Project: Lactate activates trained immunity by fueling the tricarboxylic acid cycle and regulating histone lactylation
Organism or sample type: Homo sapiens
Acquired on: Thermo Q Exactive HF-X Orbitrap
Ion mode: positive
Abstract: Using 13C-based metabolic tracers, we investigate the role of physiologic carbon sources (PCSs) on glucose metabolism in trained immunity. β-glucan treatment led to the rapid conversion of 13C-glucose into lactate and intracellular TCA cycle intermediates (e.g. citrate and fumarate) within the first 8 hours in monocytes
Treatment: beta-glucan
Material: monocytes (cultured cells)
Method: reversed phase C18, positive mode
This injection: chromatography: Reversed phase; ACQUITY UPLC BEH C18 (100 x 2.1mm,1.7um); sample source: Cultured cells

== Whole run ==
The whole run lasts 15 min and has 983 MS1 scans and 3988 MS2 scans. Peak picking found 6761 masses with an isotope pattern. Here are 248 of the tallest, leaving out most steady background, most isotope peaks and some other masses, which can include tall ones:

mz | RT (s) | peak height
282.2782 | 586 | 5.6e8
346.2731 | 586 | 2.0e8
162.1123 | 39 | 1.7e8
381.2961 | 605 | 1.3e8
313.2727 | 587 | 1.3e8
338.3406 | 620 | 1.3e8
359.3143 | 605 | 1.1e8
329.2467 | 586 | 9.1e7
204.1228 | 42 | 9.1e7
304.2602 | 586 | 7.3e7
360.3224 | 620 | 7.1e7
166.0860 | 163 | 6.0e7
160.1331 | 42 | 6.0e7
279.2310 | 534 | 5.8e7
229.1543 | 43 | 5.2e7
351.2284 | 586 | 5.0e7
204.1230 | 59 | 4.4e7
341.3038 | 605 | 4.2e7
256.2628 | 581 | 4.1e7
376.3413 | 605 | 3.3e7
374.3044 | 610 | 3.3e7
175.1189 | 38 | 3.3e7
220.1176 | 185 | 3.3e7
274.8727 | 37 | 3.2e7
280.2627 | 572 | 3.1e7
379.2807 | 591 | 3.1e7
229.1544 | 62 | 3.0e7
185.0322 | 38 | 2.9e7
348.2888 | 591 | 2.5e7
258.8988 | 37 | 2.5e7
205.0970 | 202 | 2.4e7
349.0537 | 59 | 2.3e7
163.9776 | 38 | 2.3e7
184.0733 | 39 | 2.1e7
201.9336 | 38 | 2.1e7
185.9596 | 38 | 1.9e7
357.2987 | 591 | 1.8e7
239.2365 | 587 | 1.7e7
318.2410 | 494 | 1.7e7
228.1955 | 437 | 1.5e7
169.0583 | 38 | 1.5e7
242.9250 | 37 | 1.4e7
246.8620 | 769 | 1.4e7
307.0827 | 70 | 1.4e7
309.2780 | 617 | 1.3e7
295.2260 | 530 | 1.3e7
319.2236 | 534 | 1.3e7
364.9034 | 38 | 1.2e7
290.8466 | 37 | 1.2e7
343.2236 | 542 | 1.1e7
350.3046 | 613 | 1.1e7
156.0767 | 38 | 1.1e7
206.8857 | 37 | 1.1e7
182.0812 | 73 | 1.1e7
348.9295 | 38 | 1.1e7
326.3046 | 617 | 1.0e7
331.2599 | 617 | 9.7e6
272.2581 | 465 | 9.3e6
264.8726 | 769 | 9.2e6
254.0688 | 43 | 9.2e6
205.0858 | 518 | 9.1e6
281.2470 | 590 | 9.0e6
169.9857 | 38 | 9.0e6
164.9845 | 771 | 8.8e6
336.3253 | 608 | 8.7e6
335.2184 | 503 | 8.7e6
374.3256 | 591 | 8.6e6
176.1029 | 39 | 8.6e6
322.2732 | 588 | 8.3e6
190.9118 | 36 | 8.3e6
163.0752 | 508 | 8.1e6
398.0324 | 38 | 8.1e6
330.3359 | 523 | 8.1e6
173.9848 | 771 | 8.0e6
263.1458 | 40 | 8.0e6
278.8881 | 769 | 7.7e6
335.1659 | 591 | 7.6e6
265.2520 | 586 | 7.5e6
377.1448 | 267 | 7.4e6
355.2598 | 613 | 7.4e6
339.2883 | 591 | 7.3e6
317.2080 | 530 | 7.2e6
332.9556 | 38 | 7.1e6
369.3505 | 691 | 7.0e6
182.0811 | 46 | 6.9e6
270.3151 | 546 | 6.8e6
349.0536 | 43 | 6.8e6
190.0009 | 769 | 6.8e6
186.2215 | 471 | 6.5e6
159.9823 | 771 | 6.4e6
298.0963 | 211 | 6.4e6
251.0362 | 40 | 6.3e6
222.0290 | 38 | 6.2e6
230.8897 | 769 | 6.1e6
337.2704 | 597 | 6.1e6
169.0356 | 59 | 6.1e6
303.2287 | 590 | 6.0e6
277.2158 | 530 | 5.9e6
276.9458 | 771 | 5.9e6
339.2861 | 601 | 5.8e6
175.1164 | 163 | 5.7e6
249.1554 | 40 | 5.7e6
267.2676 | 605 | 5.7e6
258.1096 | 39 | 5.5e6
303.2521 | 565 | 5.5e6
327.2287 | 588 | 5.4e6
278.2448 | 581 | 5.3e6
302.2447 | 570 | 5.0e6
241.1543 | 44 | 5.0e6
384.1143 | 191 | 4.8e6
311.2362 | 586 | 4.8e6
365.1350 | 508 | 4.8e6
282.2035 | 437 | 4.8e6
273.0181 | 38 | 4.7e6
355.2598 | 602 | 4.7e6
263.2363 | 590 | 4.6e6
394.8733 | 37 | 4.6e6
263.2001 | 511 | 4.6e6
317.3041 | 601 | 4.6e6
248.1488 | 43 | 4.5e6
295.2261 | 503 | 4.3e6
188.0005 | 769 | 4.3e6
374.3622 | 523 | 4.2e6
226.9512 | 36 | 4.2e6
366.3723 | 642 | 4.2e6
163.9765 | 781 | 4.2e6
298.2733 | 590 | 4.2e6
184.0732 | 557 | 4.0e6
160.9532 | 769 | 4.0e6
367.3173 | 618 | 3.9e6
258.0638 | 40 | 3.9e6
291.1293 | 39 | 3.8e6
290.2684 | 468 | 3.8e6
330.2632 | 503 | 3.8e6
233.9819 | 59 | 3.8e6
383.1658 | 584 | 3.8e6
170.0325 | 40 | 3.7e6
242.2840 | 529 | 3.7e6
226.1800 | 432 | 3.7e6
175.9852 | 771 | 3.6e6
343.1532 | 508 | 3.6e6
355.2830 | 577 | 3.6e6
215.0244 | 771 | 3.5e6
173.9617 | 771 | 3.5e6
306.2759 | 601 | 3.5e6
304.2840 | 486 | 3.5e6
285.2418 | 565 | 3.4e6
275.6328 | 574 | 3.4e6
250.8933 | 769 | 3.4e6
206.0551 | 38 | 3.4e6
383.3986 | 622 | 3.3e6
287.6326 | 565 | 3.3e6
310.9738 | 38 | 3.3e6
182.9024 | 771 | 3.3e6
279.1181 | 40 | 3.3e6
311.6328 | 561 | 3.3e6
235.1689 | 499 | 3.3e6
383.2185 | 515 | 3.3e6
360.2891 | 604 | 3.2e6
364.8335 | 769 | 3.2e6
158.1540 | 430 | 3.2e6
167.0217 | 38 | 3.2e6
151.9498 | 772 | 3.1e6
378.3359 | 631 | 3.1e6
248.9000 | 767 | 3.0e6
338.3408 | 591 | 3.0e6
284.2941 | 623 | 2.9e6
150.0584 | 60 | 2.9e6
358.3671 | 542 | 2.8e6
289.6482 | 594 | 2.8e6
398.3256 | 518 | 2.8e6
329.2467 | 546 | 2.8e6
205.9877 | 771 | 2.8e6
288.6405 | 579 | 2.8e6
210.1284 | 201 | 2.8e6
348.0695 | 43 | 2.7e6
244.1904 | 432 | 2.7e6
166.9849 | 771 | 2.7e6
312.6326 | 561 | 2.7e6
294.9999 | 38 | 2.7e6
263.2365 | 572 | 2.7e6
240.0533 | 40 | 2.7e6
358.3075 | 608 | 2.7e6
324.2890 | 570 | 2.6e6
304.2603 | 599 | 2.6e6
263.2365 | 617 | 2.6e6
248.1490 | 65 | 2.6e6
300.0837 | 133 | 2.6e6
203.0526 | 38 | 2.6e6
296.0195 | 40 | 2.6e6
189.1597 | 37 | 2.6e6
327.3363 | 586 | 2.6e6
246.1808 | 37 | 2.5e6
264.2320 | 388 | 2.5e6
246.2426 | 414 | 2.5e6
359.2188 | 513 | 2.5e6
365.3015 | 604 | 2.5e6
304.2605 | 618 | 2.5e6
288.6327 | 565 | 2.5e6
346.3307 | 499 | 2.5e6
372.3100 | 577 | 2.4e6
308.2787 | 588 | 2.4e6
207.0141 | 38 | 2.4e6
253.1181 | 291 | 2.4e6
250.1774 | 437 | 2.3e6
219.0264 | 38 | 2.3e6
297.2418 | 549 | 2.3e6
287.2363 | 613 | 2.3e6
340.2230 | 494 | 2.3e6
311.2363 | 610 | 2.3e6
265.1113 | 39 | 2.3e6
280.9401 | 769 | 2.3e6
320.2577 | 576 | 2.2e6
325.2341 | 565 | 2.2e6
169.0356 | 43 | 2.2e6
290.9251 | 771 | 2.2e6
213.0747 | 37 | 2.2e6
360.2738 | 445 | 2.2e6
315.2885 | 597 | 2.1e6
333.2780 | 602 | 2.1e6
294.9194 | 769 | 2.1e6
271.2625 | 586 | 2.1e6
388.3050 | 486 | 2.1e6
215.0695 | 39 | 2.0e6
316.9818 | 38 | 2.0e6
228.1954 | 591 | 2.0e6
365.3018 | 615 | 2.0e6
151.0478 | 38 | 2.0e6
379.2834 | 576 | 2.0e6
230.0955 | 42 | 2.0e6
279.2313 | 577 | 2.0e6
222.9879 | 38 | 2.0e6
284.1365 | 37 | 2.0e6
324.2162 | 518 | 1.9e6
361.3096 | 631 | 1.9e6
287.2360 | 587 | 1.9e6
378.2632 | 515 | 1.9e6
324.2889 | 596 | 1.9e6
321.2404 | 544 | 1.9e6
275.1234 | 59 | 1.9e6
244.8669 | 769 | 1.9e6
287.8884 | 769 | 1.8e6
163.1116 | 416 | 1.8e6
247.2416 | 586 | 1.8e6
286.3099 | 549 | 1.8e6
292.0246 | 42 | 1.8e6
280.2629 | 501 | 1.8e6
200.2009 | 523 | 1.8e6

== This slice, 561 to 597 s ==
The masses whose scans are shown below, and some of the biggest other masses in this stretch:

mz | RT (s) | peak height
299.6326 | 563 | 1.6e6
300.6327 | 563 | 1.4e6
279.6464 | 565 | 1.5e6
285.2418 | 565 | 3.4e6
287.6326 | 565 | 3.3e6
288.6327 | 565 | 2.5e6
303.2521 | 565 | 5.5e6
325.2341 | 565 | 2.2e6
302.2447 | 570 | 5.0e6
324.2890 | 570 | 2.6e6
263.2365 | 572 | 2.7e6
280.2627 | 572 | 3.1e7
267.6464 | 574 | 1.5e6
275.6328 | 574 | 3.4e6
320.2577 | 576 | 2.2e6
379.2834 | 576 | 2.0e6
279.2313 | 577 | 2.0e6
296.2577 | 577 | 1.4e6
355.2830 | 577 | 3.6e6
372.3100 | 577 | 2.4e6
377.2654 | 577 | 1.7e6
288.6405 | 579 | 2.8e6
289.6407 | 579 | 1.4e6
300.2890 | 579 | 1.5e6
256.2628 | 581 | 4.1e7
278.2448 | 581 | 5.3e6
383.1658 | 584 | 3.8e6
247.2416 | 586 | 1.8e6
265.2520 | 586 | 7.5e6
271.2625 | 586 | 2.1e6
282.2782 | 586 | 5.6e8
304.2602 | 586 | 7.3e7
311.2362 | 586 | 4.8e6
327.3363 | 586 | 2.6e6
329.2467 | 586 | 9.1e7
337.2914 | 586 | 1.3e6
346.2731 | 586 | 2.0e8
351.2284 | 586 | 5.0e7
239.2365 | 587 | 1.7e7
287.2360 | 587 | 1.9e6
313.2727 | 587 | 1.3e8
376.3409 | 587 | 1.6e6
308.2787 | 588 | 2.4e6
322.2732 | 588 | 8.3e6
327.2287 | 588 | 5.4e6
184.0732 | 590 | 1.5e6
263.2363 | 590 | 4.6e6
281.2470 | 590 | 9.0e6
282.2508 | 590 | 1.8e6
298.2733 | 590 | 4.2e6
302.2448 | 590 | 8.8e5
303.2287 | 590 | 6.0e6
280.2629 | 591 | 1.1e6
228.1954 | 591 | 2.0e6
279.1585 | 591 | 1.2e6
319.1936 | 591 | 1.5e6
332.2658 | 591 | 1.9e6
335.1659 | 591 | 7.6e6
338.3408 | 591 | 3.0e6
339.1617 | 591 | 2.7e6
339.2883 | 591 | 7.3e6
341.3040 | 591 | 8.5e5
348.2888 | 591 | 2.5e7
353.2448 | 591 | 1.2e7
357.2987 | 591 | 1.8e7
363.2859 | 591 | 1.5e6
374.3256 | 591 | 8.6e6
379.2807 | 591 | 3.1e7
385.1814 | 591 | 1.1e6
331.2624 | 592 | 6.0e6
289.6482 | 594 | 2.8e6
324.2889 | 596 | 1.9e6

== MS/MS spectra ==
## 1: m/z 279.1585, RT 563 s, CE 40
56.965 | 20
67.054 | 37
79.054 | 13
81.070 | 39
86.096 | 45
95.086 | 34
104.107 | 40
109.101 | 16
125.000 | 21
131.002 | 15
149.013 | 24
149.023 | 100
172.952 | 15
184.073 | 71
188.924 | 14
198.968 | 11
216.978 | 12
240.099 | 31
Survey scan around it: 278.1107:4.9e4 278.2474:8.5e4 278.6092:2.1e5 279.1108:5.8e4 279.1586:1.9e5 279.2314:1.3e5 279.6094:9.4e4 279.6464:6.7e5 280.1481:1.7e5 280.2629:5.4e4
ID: Low-mass fragments fit 109.101 C8H13+, 104.107 C5H14NO+, 95.086 C7H11+, 86.096 C5H12N+, 81.070 C6H9+, 79.054 C6H7+, 67.054 C5H7+. Commonly read as 104.107 (choline), though other structures fit. Formula: undetermined. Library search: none. The spectrum may be mixed.

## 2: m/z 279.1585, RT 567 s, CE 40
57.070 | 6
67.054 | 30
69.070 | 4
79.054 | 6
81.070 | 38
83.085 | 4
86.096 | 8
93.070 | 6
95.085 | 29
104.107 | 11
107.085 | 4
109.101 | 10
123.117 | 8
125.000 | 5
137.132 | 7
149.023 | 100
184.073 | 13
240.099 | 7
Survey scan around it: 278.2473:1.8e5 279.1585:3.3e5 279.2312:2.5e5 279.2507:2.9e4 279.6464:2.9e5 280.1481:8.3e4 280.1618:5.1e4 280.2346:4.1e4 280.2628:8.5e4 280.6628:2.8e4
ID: Ion formula C16H23O4+; adduct and structure open. This scan alone may not settle the call. The spectrum may be mixed.
Peak formulas, by exact mass:
  57.070 C4H9+
  67.054 C5H7+
  79.054 C6H7+
  81.070 C6H9+ (loss of C10H14O4)
  83.085 C6H11+ (loss of C10H12O4)
  93.070 C7H9+ (loss of C9H14O4)
  95.085 C7H11+ (loss of C9H12O4)
  107.085 C8H11+ (loss of C8H12O4)
  109.101 C8H13+ (loss of C8H10O4)
  123.117 C9H15+ (loss of C7H8O4)
  137.132 C10H17+ (loss of C6H6O4)
  149.023 C8H5O3+ (loss of C8H18O)

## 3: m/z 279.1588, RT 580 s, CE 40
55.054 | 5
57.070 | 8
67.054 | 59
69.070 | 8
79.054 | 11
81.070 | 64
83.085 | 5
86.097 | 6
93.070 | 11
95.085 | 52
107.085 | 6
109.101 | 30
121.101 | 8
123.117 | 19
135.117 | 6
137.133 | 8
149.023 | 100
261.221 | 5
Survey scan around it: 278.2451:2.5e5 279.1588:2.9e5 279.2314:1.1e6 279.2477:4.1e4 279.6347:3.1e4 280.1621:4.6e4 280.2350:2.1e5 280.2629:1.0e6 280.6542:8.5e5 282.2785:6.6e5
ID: C16H23O4+; most likely C16H22O4 as [M+H]+. No structure assigned.
Peak formulas, by exact mass:
  55.054 C4H7+
  57.070 C4H9+
  67.054 C5H7+
  69.070 C5H9+
  79.054 C6H7+
  81.070 C6H9+ (loss of C10H14O4)
  83.085 C6H11+ (loss of C10H12O4)
  93.070 C7H9+ (loss of C9H14O4)
  95.085 C7H11+ (loss of C9H12O4)
  107.085 C8H11+ (loss of C8H12O4)
  109.101 C8H13+ (loss of C8H10O4)
  121.101 C9H13+ (loss of C7H10O4)
  123.117 C9H15+ (loss of C7H8O4)
  135.117 C10H15+ (loss of C6H8O4)
  137.133 C10H17+ (loss of C6H6O4)
  149.023 C8H5O3+ (loss of C8H18O)

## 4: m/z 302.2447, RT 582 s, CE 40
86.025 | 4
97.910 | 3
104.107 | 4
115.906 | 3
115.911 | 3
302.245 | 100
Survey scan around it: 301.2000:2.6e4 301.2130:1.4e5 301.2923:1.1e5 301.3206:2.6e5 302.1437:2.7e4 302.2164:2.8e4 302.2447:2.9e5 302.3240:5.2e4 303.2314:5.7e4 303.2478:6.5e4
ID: Ion formula C18H33NNaO+; adduct and structure open. This ion alone may not settle the call.

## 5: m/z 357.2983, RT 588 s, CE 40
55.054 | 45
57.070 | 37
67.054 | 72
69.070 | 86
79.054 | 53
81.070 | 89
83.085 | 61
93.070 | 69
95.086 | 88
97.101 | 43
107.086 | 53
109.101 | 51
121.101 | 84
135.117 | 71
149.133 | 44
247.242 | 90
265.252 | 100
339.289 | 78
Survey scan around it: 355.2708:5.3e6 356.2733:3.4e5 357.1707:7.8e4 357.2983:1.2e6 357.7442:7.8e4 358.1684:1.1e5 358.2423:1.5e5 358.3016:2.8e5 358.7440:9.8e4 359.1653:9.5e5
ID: MG 18:1, C21H40O4, [M+H]+ (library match). Double-bond position and branching are not determined.
Peak formulas, by exact mass:
  55.054 C4H7+
  57.070 C4H9+
  67.054 C5H7+
  69.070 C5H9+
  79.054 C6H7+
  81.070 C6H9+
  83.085 C6H11+
  93.070 C7H9+
  95.086 C7H11+
  97.101 C7H13+
  107.086 C8H11+
  109.101 C8H13+
  121.101 C9H13+
  135.117 C10H15+
  149.133 C11H17+
  247.242 C18H31+
  265.252 C18H33O+ (loss of C3H8O3)
  339.289 C21H39O3+ (loss of H2O)

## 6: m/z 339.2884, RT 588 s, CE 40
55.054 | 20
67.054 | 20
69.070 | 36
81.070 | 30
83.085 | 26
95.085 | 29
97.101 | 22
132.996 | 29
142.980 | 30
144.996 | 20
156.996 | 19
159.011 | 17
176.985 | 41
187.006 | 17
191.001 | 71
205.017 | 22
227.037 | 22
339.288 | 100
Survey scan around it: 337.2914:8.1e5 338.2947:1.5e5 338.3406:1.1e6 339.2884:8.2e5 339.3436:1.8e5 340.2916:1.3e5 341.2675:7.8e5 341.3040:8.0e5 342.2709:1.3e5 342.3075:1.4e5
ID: Elutes with scan 5, and together they fit one molecule, C21H40O4, as [M+H]+ there and [M+H-H2O]+ here. The ion is then C21H39O3+.

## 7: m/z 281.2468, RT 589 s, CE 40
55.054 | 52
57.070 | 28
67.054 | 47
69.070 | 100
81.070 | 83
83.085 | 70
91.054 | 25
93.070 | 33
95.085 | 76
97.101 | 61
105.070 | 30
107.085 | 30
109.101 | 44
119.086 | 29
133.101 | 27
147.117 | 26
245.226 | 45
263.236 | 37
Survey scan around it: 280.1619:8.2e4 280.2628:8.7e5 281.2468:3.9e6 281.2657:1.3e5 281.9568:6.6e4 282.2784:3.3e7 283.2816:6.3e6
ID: Ion formula C18H33O2+; adduct and structure open.
Peak formulas, by exact mass:
  55.054 C4H7+
  57.070 C4H9+
  67.054 C5H7+
  69.070 C5H9+
  81.070 C6H9+
  83.085 C6H11+ (loss of C12H22O2)
  91.054 C7H7+
  93.070 C7H9+ (loss of C11H24O2)
  95.085 C7H11+ (loss of C11H22O2)
  97.101 C7H13+ (loss of C11H20O2)
  105.070 C8H9+
  107.085 C8H11+ (loss of C10H22O2)
  109.101 C8H13+ (loss of C10H20O2)
  119.086 C9H11+
  133.101 C10H13+
  147.117 C11H15+
  245.226 C18H29+ (loss of 2 H2O)
  263.236 C18H31O+ (loss of H2O)

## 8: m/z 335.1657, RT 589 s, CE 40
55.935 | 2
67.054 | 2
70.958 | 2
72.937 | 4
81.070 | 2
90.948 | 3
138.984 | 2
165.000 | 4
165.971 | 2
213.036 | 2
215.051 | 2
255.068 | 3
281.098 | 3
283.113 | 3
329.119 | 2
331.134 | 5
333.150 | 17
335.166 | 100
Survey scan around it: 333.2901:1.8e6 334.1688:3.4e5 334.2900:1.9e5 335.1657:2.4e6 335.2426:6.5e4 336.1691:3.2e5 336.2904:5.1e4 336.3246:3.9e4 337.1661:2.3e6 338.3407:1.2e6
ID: Low-mass fragments fit 81.070 C6H9+, 67.054 C5H7+. Formula: undetermined. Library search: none.

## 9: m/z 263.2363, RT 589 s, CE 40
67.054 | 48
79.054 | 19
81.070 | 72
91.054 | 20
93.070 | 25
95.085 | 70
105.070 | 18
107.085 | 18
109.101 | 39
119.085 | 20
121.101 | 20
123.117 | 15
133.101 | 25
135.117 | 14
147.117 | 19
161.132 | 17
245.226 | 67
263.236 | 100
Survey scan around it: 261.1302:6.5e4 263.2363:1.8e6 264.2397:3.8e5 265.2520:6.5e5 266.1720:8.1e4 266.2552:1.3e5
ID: Elutes with scan 7, and the two masses fit one molecule, C18H32O2, as [M+H]+ there and [M+H-H2O]+ here. The ion is then C18H31O+.
Peak formulas, by exact mass:
  67.054 C5H7+ (loss of C13H24O)
  79.054 C6H7+ (loss of C12H24O)
  81.070 C6H9+ (loss of C12H22O)
  91.054 C7H7+ (loss of C11H24O)
  93.070 C7H9+ (loss of C11H22O)
  95.085 C7H11+ (loss of C11H20O)
  105.070 C8H9+ (loss of C10H22O)
  107.085 C8H11+ (loss of C10H20O)
  109.101 C8H13+ (loss of C10H18O)
  119.085 C9H11+ (loss of C9H20O)
  121.101 C9H13+ (loss of C9H18O)
  123.117 C9H15+ (loss of C9H16O)
  133.101 C10H13+ (loss of C8H18O)
  135.117 C10H15+ (loss of C8H16O)
  147.117 C11H15+ (loss of C7H16O)
  161.132 C12H17+ (loss of C6H14O)
  245.226 C18H29+ (loss of H2O)
  263.236 precursor

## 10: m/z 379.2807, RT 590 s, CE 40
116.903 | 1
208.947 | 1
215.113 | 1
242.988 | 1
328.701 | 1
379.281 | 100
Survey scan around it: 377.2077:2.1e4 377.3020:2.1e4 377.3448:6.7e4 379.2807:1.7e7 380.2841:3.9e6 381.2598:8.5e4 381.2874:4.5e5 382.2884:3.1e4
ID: Appears at about the same time as scan 5, and together they fit one molecule, C21H40O4, as [M+H]+ there and [M+Na]+ here. So this ion is probably C21H40NaO4+.

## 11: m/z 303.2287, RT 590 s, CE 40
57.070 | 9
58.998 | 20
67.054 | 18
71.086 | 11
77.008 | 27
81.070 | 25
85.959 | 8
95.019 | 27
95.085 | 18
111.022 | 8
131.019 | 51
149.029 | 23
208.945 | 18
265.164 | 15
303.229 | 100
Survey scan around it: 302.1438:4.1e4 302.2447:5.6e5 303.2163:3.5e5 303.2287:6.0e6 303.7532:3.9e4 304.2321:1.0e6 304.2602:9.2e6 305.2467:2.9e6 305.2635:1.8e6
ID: Elutes with scan 7, and together they fit one molecule, C18H32O2, as [M+H]+ there and [M+Na]+ here. That would make the ion C18H32NaO2+.

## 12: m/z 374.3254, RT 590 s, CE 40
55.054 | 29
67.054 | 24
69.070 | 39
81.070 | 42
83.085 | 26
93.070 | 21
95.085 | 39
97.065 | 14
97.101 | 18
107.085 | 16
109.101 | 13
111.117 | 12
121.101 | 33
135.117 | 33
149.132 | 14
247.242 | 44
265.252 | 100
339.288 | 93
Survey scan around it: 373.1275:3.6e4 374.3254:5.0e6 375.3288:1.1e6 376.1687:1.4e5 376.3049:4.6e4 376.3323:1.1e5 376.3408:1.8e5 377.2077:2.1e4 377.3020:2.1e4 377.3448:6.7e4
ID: Comes out with scan 5, and together they fit one molecule, C21H40O4, as [M+H]+ there and [M+NH4]+ here. Tentative: MG 18:1 (C21H40O4, [M+NH4]+).
Peak formulas, by exact mass:
  81.070 C6H9+
  83.085 C6H11+
  93.070 C7H9+
  95.085 C7H11+
  97.065 C6H9O+
  97.101 C7H13+
  107.085 C8H11+
  109.101 C8H13+
  111.117 C8H15+
  121.101 C9H13+
  135.117 C10H15+
  149.132 C11H17+
  247.242 C18H31+
  265.252 C18H33O+
  339.288 C21H39O3+ (loss of H2O + NH3)

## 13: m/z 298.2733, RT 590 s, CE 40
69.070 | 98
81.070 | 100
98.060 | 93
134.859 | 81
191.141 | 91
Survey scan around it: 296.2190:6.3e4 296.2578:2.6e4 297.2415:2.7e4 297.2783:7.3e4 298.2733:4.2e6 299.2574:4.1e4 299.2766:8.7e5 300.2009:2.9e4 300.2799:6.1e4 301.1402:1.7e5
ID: Ion formula C18H36NO2+; adduct and structure open.
Ranked candidates:
  Linalyl octanoate, C=CC(C)(CCC=C(C)C)OC(=O)CCCCCCC as [M+NH4]+: 0.26
  2-amino-3-hydroxyoctadec-4-enal, CCCCCCCCCCCCCC=CC(O)C(N)C=O as [M+H]+: 0.03
  not listed: 0.71
Peak formulas, by exact mass:
  69.070 C5H9+
  81.070 C6H9+
  98.060 C5H8NO+

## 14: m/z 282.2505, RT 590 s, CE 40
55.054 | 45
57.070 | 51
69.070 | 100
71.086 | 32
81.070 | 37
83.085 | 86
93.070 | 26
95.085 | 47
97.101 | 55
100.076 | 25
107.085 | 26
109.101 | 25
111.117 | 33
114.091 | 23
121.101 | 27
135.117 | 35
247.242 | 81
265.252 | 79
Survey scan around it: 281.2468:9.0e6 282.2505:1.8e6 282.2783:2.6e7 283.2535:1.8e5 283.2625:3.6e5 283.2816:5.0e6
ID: Ion formula C18H33O2+; adduct and structure open. Class: Fatty Acyls. The selected precursor is its M+1 isotope peak. The spectrum may be mixed.

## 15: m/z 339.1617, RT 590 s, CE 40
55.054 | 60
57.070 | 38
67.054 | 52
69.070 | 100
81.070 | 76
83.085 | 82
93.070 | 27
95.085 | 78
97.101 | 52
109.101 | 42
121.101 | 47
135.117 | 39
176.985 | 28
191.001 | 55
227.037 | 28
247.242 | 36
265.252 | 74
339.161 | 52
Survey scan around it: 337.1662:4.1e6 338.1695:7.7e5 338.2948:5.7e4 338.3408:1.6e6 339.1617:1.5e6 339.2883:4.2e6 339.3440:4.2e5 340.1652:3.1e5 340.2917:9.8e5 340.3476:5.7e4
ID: Ranked ion formulas (unconfirmed): C18H27O4S+ 0.50; C19H20FN4O+ 0.20; C21H24ClN2+ 0.16. If C18H27O4S+: assigned ions: 227.037 C10H11O4S+, 135.117 C10H15+, 121.101 C9H13+, 109.101 C8H13+, 97.101 C7H13+, 95.085 C7H11+, 93.070 C7H9+, 83.085 C6H11+, 81.070 C6H9+, 69.070 C5H9+, 67.054 C5H7+, 57.070 C4H9+, 55.054 C4H7+. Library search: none. The spectrum may be mixed.

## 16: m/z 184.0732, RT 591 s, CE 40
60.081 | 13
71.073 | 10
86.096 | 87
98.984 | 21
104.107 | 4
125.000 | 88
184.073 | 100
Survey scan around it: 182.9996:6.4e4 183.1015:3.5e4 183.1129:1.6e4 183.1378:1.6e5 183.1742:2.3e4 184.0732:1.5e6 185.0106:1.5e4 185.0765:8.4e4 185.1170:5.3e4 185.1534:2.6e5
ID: Ion formula C5H15NO4P+; adduct and structure open.
Peak formulas, by exact mass:
  60.081 C3H10N+ (loss of C2H5O4P)
  86.096 C5H12N+ (loss of H3PO4)
  98.984 H4O4P+ (loss of C5H11N)
  104.107 C5H14NO+ (loss of HPO3)
  125.000 C2H6O4P+ (loss of C3H9N)
  184.073 precursor

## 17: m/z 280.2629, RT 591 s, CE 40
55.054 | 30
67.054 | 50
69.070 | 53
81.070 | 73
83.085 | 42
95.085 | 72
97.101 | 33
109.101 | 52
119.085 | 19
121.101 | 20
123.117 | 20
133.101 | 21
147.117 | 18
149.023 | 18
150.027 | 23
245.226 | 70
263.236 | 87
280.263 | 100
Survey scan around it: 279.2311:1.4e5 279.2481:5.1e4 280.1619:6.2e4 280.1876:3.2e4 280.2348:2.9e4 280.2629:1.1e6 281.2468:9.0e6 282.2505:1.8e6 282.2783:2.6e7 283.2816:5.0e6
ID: A weak lead: FA 18:2 amide, C18H33NO, [M+H]+.
Peak formulas, by exact mass:
  55.054 C4H7+
  67.054 C5H7+
  69.070 C5H9+
  81.070 C6H9+ (loss of C12H25NO)
  83.085 C6H11+ (loss of C12H23NO)
  95.085 C7H11+ (loss of C11H23NO)
  97.101 C7H13+ (loss of C11H21NO)
  109.101 C8H13+ (loss of C10H21NO)
  119.085 C9H11+
  121.101 C9H13+ (loss of C9H21NO)
  123.117 C9H15+ (loss of C9H19NO)
  133.101 C10H13+
  147.117 C11H15+
  245.226 C18H29+ (loss of H2O + NH3)
  263.236 C18H31O+ (loss of NH3)
  280.263 precursor

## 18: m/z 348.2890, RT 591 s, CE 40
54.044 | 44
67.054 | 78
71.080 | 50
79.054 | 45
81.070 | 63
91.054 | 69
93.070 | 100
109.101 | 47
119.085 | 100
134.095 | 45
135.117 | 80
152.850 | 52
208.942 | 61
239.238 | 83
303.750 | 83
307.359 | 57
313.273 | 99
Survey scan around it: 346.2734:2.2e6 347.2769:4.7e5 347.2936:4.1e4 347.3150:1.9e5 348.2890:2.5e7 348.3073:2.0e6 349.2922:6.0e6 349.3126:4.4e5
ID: Best ion formula, uncertain: C22H38NO2+.
Ranked candidates for C22H37NO2 [M+H]+:
  CCCCCC=CCC=CCC=CCC=CCCCCNCC(=O)O: 0.08
  not listed: 0.92
Peak formulas, by exact mass:
  67.054 C5H7+
  79.054 C6H7+
  81.070 C6H9+
  91.054 C7H7+
  93.070 C7H9+
  109.101 C8H13+
  119.085 C9H11+
  135.117 C10H15+
  239.238 C16H31O+ (loss of C6H7NO)

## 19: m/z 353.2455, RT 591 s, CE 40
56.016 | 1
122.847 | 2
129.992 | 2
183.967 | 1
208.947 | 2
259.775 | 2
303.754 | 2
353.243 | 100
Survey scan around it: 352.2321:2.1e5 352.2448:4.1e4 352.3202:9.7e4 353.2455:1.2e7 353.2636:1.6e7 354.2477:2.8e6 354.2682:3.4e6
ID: Best ion formula, uncertain: C22H34NaO2+. This ion alone may not settle the call. The spectrum may be mixed.

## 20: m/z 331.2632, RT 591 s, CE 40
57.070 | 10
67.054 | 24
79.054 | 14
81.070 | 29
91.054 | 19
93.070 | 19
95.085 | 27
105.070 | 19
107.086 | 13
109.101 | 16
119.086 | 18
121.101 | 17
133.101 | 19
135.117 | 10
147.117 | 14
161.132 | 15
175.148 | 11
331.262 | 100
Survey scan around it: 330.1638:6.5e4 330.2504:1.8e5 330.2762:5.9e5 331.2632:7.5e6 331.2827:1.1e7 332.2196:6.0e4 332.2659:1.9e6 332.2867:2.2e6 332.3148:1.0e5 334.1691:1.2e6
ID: Elutes with scan 19, and the two masses fit one molecule, C22H34O2, as [M+Na]+ there and [M+H]+ here. So this ion is probably C22H35O2+.
Peak formulas, by exact mass:
  57.070 C4H9+
  67.054 C5H7+
  79.054 C6H7+
  81.070 C6H9+
  91.054 C7H7+
  93.070 C7H9+
  95.085 C7H11+
  105.070 C8H9+
  107.086 C8H11+
  109.101 C8H13+
  119.086 C9H11+
  121.101 C9H13+
  133.101 C10H13+ (loss of C12H22O2)
  135.117 C10H15+ (loss of C12H20O2)
  147.117 C11H15+ (loss of C11H20O2)
  161.132 C12H17+ (loss of C10H18O2)
  175.148 C13H19+ (loss of C9H16O2)
  331.262 precursor

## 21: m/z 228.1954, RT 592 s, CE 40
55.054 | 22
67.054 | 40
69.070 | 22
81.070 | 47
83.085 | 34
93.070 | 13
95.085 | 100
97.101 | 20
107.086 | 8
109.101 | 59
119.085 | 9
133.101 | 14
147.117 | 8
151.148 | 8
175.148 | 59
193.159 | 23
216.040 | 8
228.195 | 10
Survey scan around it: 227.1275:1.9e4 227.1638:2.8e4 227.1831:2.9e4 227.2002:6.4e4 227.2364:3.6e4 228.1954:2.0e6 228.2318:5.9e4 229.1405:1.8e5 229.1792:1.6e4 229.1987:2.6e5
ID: Ion formula C13H26NO2+; adduct and structure open.
Peak formulas, by exact mass:
  55.054 C4H7+ (loss of C9H19NO2)
  67.054 C5H7+ (loss of C8H19NO2)
  69.070 C5H9+ (loss of C8H17NO2)
  81.070 C6H9+ (loss of C7H17NO2)
  83.085 C6H11+ (loss of C7H15NO2)
  93.070 C7H9+
  95.085 C7H11+ (loss of C6H15NO2)
  97.101 C7H13+ (loss of C6H13NO2)
  107.086 C8H11+
  109.101 C8H13+ (loss of C5H13NO2)
  119.085 C9H11+
  133.101 C10H13+
  147.117 C11H15+
  151.148 C11H19+ (loss of C2H7NO2)
  175.148 C13H19+ (loss of 2 H2O + NH3)
  193.159 C13H21O+ (loss of H2O + NH3)
  228.195 precursor

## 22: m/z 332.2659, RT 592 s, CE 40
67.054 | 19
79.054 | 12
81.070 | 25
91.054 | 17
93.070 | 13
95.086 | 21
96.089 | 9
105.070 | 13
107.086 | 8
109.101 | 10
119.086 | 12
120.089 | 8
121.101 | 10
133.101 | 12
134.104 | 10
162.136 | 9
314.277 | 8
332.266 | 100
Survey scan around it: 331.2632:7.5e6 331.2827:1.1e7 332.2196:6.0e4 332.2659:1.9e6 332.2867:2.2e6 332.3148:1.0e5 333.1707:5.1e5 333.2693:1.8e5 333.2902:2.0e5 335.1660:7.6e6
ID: A weak lead: FA 22:5, C22H34O2, [M+H]+. The selected precursor is its M+1 isotope peak. The spectrum may be mixed.

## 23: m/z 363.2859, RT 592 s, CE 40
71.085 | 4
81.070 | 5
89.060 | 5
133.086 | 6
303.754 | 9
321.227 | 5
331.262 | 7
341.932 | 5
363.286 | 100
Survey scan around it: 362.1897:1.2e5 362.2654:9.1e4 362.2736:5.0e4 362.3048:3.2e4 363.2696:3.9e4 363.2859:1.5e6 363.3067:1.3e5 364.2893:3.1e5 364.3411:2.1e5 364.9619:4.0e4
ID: Ion formula C21H40NaO3+; adduct and structure open. This ion alone may not settle the call.
Peak formulas, by exact mass:
  71.085 C5H11+
  81.070 C6H9+
  331.262 C20H36NaO2+ (loss of CH4O)
  363.286 precursor

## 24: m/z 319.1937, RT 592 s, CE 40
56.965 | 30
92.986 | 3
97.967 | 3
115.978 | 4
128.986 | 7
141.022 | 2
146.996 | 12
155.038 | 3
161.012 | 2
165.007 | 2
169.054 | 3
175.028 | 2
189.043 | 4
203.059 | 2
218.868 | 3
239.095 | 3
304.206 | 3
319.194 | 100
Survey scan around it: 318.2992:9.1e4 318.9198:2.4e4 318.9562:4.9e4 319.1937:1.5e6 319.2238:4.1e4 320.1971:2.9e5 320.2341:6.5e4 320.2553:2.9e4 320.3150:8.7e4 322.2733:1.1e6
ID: Probably not a sample metabolite as such: calcium adduct ion, CaC18H31O2+.

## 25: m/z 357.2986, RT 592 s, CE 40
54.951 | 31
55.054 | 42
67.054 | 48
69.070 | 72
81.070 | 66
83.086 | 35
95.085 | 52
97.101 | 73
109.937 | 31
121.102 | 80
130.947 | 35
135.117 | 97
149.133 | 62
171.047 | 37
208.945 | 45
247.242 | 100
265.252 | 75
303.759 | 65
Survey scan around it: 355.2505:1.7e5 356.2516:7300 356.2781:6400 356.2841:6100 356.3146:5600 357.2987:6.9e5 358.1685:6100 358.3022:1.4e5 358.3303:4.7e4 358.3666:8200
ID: C21H41O4+; most likely C21H40O4 as [M+H]+. No structure assigned.
Peak formulas, by exact mass:
  55.054 C4H7+
  67.054 C5H7+
  69.070 C5H9+
  81.070 C6H9+
  83.086 C6H11+
  95.085 C7H11+
  97.101 C7H13+
  121.102 C9H13+
  135.117 C10H15+
  149.133 C11H17+
  247.242 C18H31+
  265.252 C18H33O+ (loss of C3H8O3)

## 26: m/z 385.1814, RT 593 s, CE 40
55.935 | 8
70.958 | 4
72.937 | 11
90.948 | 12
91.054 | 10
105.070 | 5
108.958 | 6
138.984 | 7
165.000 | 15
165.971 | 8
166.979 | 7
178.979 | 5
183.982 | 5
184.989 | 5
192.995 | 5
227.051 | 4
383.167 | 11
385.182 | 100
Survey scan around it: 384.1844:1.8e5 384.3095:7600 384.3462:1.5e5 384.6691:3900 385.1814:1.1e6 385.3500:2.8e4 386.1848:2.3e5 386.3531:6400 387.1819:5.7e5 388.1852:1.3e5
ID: Low-mass fragments fit 105.070 C8H9+, 91.054 C7H7+. Commonly read as 91.054 (benzyl or tropylium), though other structures fit. Formula: undetermined. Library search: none.

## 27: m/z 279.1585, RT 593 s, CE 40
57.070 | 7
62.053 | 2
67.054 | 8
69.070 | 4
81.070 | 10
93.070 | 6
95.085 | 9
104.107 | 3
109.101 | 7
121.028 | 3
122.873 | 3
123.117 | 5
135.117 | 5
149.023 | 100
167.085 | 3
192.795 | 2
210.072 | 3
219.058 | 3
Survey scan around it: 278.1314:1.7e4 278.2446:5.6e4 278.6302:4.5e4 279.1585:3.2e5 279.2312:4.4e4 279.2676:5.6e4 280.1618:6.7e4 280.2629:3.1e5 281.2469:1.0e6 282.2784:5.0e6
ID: C16H23O4+; most likely C16H22O4 as [M+H]+. No structure assigned. Class: Benzene and substituted derivatives.
Peak formulas, by exact mass:
  57.070 C4H9+
  67.054 C5H7+
  81.070 C6H9+ (loss of C10H14O4)
  93.070 C7H9+ (loss of C9H14O4)
  95.085 C7H11+ (loss of C9H12O4)
  109.101 C8H13+ (loss of C8H10O4)
  123.117 C9H15+ (loss of C7H8O4)
  135.117 C10H15+ (loss of C6H8O4)
  149.023 C8H5O3+ (loss of C8H18O)

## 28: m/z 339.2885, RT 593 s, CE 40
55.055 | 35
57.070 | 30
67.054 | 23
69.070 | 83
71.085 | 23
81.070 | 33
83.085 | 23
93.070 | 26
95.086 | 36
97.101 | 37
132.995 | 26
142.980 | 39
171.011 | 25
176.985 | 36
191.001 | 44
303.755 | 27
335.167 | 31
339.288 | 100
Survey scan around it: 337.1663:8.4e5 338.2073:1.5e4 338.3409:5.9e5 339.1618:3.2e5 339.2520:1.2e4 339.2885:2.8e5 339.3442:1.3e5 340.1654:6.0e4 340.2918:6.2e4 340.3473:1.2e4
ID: Elutes with scan 5, and together they fit one molecule, C21H40O4, as [M+H]+ there and [M+H-H2O]+ here. Without that clue: Low-mass fragments fit 97.101 C7H13+, 95.086 C7H11+, 93.070 C7H9+, 83.085 C6H11+, 81.070 C6H9+, 71.085 C5H11+, 69.070 C5H9+, 67.054 C5H7+, 57.070 C4H9+, 55.055 C4H7+. Formula: undetermined. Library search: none. The spectrum may be mixed.

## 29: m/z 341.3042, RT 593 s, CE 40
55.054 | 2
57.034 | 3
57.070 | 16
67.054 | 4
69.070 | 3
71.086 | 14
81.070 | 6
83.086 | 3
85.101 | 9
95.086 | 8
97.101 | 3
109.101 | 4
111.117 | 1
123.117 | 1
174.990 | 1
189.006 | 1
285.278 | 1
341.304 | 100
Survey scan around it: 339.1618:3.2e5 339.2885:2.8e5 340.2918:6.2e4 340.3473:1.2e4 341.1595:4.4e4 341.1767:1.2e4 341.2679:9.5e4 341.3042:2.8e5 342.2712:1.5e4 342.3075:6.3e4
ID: Likely the lipid MG 18:0 (C21H42O4, [M+H-H2O]+).
Peak formulas, by exact mass:
  55.054 C4H7+
  57.034 C3H5O+
  57.070 C4H9+
  67.054 C5H7+
  69.070 C5H9+
  71.086 C5H11+
  81.070 C6H9+
  83.086 C6H11+
  85.101 C6H13+
  95.086 C7H11+
  97.101 C7H13+
  109.101 C8H13+
  111.117 C8H15+
  123.117 C9H15+
  285.278 C18H37O2+ (loss of C3H4O)
  341.304 precursor

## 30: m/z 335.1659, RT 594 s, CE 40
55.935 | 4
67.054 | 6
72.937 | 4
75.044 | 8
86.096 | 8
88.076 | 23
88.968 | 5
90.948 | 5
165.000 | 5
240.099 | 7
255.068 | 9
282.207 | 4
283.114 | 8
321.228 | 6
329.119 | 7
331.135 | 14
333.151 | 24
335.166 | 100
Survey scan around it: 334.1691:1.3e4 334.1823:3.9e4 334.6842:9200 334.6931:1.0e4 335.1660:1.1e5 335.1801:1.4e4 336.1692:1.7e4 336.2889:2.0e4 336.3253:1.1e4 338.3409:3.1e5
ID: Low-mass fragments fit 88.076 C4H10NO+, 86.096 C5H12N+, 75.044 C3H7O2+, 67.054 C5H7+. Commonly read as 86.096 (leucine or isoleucine immonium), though other structures fit. Formula: undetermined. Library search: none.

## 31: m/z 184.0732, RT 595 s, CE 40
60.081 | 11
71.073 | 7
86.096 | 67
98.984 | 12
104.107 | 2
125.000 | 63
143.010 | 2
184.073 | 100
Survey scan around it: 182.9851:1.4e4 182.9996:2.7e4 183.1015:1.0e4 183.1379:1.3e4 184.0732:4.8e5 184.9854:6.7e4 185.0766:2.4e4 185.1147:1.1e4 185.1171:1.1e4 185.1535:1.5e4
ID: Ion formula C5H15NO4P+; adduct and structure open.
Peak formulas, by exact mass:
  60.081 C3H10N+ (loss of C2H5O4P)
  86.096 C5H12N+ (loss of H3PO4)
  98.984 H4O4P+ (loss of C5H11N)
  125.000 C2H6O4P+ (loss of C3H9N)
  184.073 precursor

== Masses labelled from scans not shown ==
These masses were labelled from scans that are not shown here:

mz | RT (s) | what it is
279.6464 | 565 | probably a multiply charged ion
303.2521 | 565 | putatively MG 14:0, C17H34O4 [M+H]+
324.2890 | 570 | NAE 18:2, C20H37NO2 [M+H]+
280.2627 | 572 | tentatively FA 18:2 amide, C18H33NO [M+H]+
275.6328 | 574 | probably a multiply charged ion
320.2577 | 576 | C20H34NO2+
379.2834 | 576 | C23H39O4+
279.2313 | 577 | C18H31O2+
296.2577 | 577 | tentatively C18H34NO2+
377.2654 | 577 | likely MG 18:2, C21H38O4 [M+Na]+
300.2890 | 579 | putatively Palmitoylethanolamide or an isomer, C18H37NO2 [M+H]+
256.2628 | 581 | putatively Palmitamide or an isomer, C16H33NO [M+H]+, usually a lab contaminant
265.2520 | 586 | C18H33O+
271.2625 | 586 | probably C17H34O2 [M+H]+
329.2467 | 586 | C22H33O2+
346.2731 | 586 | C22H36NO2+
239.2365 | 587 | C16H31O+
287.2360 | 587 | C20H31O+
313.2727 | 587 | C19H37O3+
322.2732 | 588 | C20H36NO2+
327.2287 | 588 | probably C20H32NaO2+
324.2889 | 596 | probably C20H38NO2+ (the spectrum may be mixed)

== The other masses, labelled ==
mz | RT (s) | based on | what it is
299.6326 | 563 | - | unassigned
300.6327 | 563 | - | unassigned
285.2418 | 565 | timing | probably [M+H-H2O]+ of the molecule that gives 303.2521 (putatively MG 14:0)
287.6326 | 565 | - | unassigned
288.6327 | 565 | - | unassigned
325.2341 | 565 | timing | probably [M+Na]+ of the molecule that gives 303.2521 (putatively MG 14:0)
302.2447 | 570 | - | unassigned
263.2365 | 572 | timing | probably [M+H-NH3]+ of the molecule that gives 280.2627 (tentatively FA 18:2 amide)
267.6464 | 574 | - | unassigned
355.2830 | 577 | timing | probably [M+H]+ of the molecule that gives 377.2654 (likely MG 18:2)
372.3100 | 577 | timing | probably [M+NH4]+ of the molecule that gives 377.2654 (likely MG 18:2)
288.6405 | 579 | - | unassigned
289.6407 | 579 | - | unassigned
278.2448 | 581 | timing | probably [M+Na]+ of the molecule that gives 256.2628 (putatively Palmitamide or an isomer), usually a lab contaminant
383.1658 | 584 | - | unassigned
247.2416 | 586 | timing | probably [M+H-H2O]+ of the molecule that gives 265.2520 (C18H32O)
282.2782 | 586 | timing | probably [M+NH4]+ of the molecule that gives 265.2520 (C18H32O)
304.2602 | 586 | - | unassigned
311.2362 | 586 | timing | probably [M+H-H2O]+ of the molecule that gives 329.2467 (C22H32O2)
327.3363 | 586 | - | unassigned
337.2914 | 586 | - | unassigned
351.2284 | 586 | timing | probably [M+Na]+ of the molecule that gives 329.2467 (C22H32O2)
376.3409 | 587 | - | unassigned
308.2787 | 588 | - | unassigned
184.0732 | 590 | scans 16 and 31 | C5H15NO4P+
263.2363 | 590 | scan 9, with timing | probably [M+H-H2O]+ of the molecule that gives 281.2470 (C18H32O2)
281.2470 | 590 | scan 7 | C18H33O2+, which with 303.2287 and 263.2363 fits [M+H]+ of C18H32O2
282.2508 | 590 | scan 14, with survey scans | probably an isotope peak of 281.2470
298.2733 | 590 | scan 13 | C18H36NO2+
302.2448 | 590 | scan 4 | probably C18H33NNaO+
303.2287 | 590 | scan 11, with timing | probably [M+Na]+ of the molecule that gives 281.2470 (C18H32O2)
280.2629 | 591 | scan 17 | tentatively FA 18:2 amide, C18H33NO [M+H]+
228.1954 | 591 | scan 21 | C13H26NO2+
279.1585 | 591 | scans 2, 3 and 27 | probably C16H22O4 [M+H]+
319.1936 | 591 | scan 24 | probably a calcium adduct ion
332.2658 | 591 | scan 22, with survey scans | probably an isotope peak of 331.2624
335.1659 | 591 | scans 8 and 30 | unassigned
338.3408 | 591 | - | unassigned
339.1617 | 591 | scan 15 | unassigned
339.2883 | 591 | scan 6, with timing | probably [M+H-H2O]+ of the molecule that gives 357.2987 (putatively MG 18:1)
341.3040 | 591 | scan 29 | likely MG 18:0, C21H42O4 [M+H-H2O]+
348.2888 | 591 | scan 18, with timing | probably [M+NH4]+ of the molecule that gives 353.2448 (tentatively C22H34O2)
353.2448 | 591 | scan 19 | tentatively C22H34NaO2+ (the spectrum may be mixed), which with 331.2624 and 348.2888 fits [M+Na]+ of C22H34O2
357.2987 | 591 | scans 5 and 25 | putatively MG 18:1, C21H40O4 [M+H]+
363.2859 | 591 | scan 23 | probably C21H40NaO3+
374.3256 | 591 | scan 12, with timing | probably [M+NH4]+ of the molecule that gives 357.2987 (putatively MG 18:1)
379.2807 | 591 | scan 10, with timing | probably [M+Na]+ of the molecule that gives 357.2987 (putatively MG 18:1)
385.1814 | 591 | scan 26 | unassigned
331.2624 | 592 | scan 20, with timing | probably [M+H]+ of the molecule that gives 353.2448 (tentatively C22H34O2)
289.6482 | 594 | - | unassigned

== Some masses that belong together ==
- At 565 s, 3 masses probably come from one molecule, putatively MG 14:0 (C17H34O4): 303.2521 [M+H]+, 325.2341 [M+Na]+ and 285.2418 [M+H-H2O]+.
- At 572 s, 2 masses probably come from one molecule, tentatively FA 18:2 amide (C18H33NO): 280.2627 [M+H]+ and 263.2365 [M+H-NH3]+.
- At 577 s, 3 masses probably come from one molecule, likely MG 18:2 (C21H38O4): 377.2654 [M+Na]+, 355.2830 [M+H]+ and 372.3100 [M+NH4]+.
- At 581 s, 2 masses probably come from one molecule, putatively Palmitamide or an isomer (C16H33NO), usually a lab contaminant: 256.2628 [M+H]+ and 278.2448 [M+Na]+.
- At 586 s, 3 masses probably come from one molecule, C22H32O2: 329.2467 [M+H]+, 351.2284 [M+Na]+ and 311.2362 [M+H-H2O]+.
- At 586 s, 3 masses probably come from one molecule, C18H32O: 265.2520 [M+H]+, 282.2782 [M+NH4]+ and 247.2416 [M+H-H2O]+.
- At 590 s, 3 masses probably come from one molecule, C18H32O2: 281.2470 [M+H]+, 303.2287 [M+Na]+ and 263.2363 [M+H-H2O]+.
- At 591 s, 4 masses probably come from one molecule, putatively MG 18:1 (C21H40O4): 357.2987 [M+H]+, 379.2807 [M+Na]+, 374.3256 [M+NH4]+ and 339.2883 [M+H-H2O]+.
- At 591 s, 3 masses probably come from one molecule, C22H34O2: 353.2448 [M+Na]+, 331.2624 [M+H]+ and 348.2888 [M+NH4]+.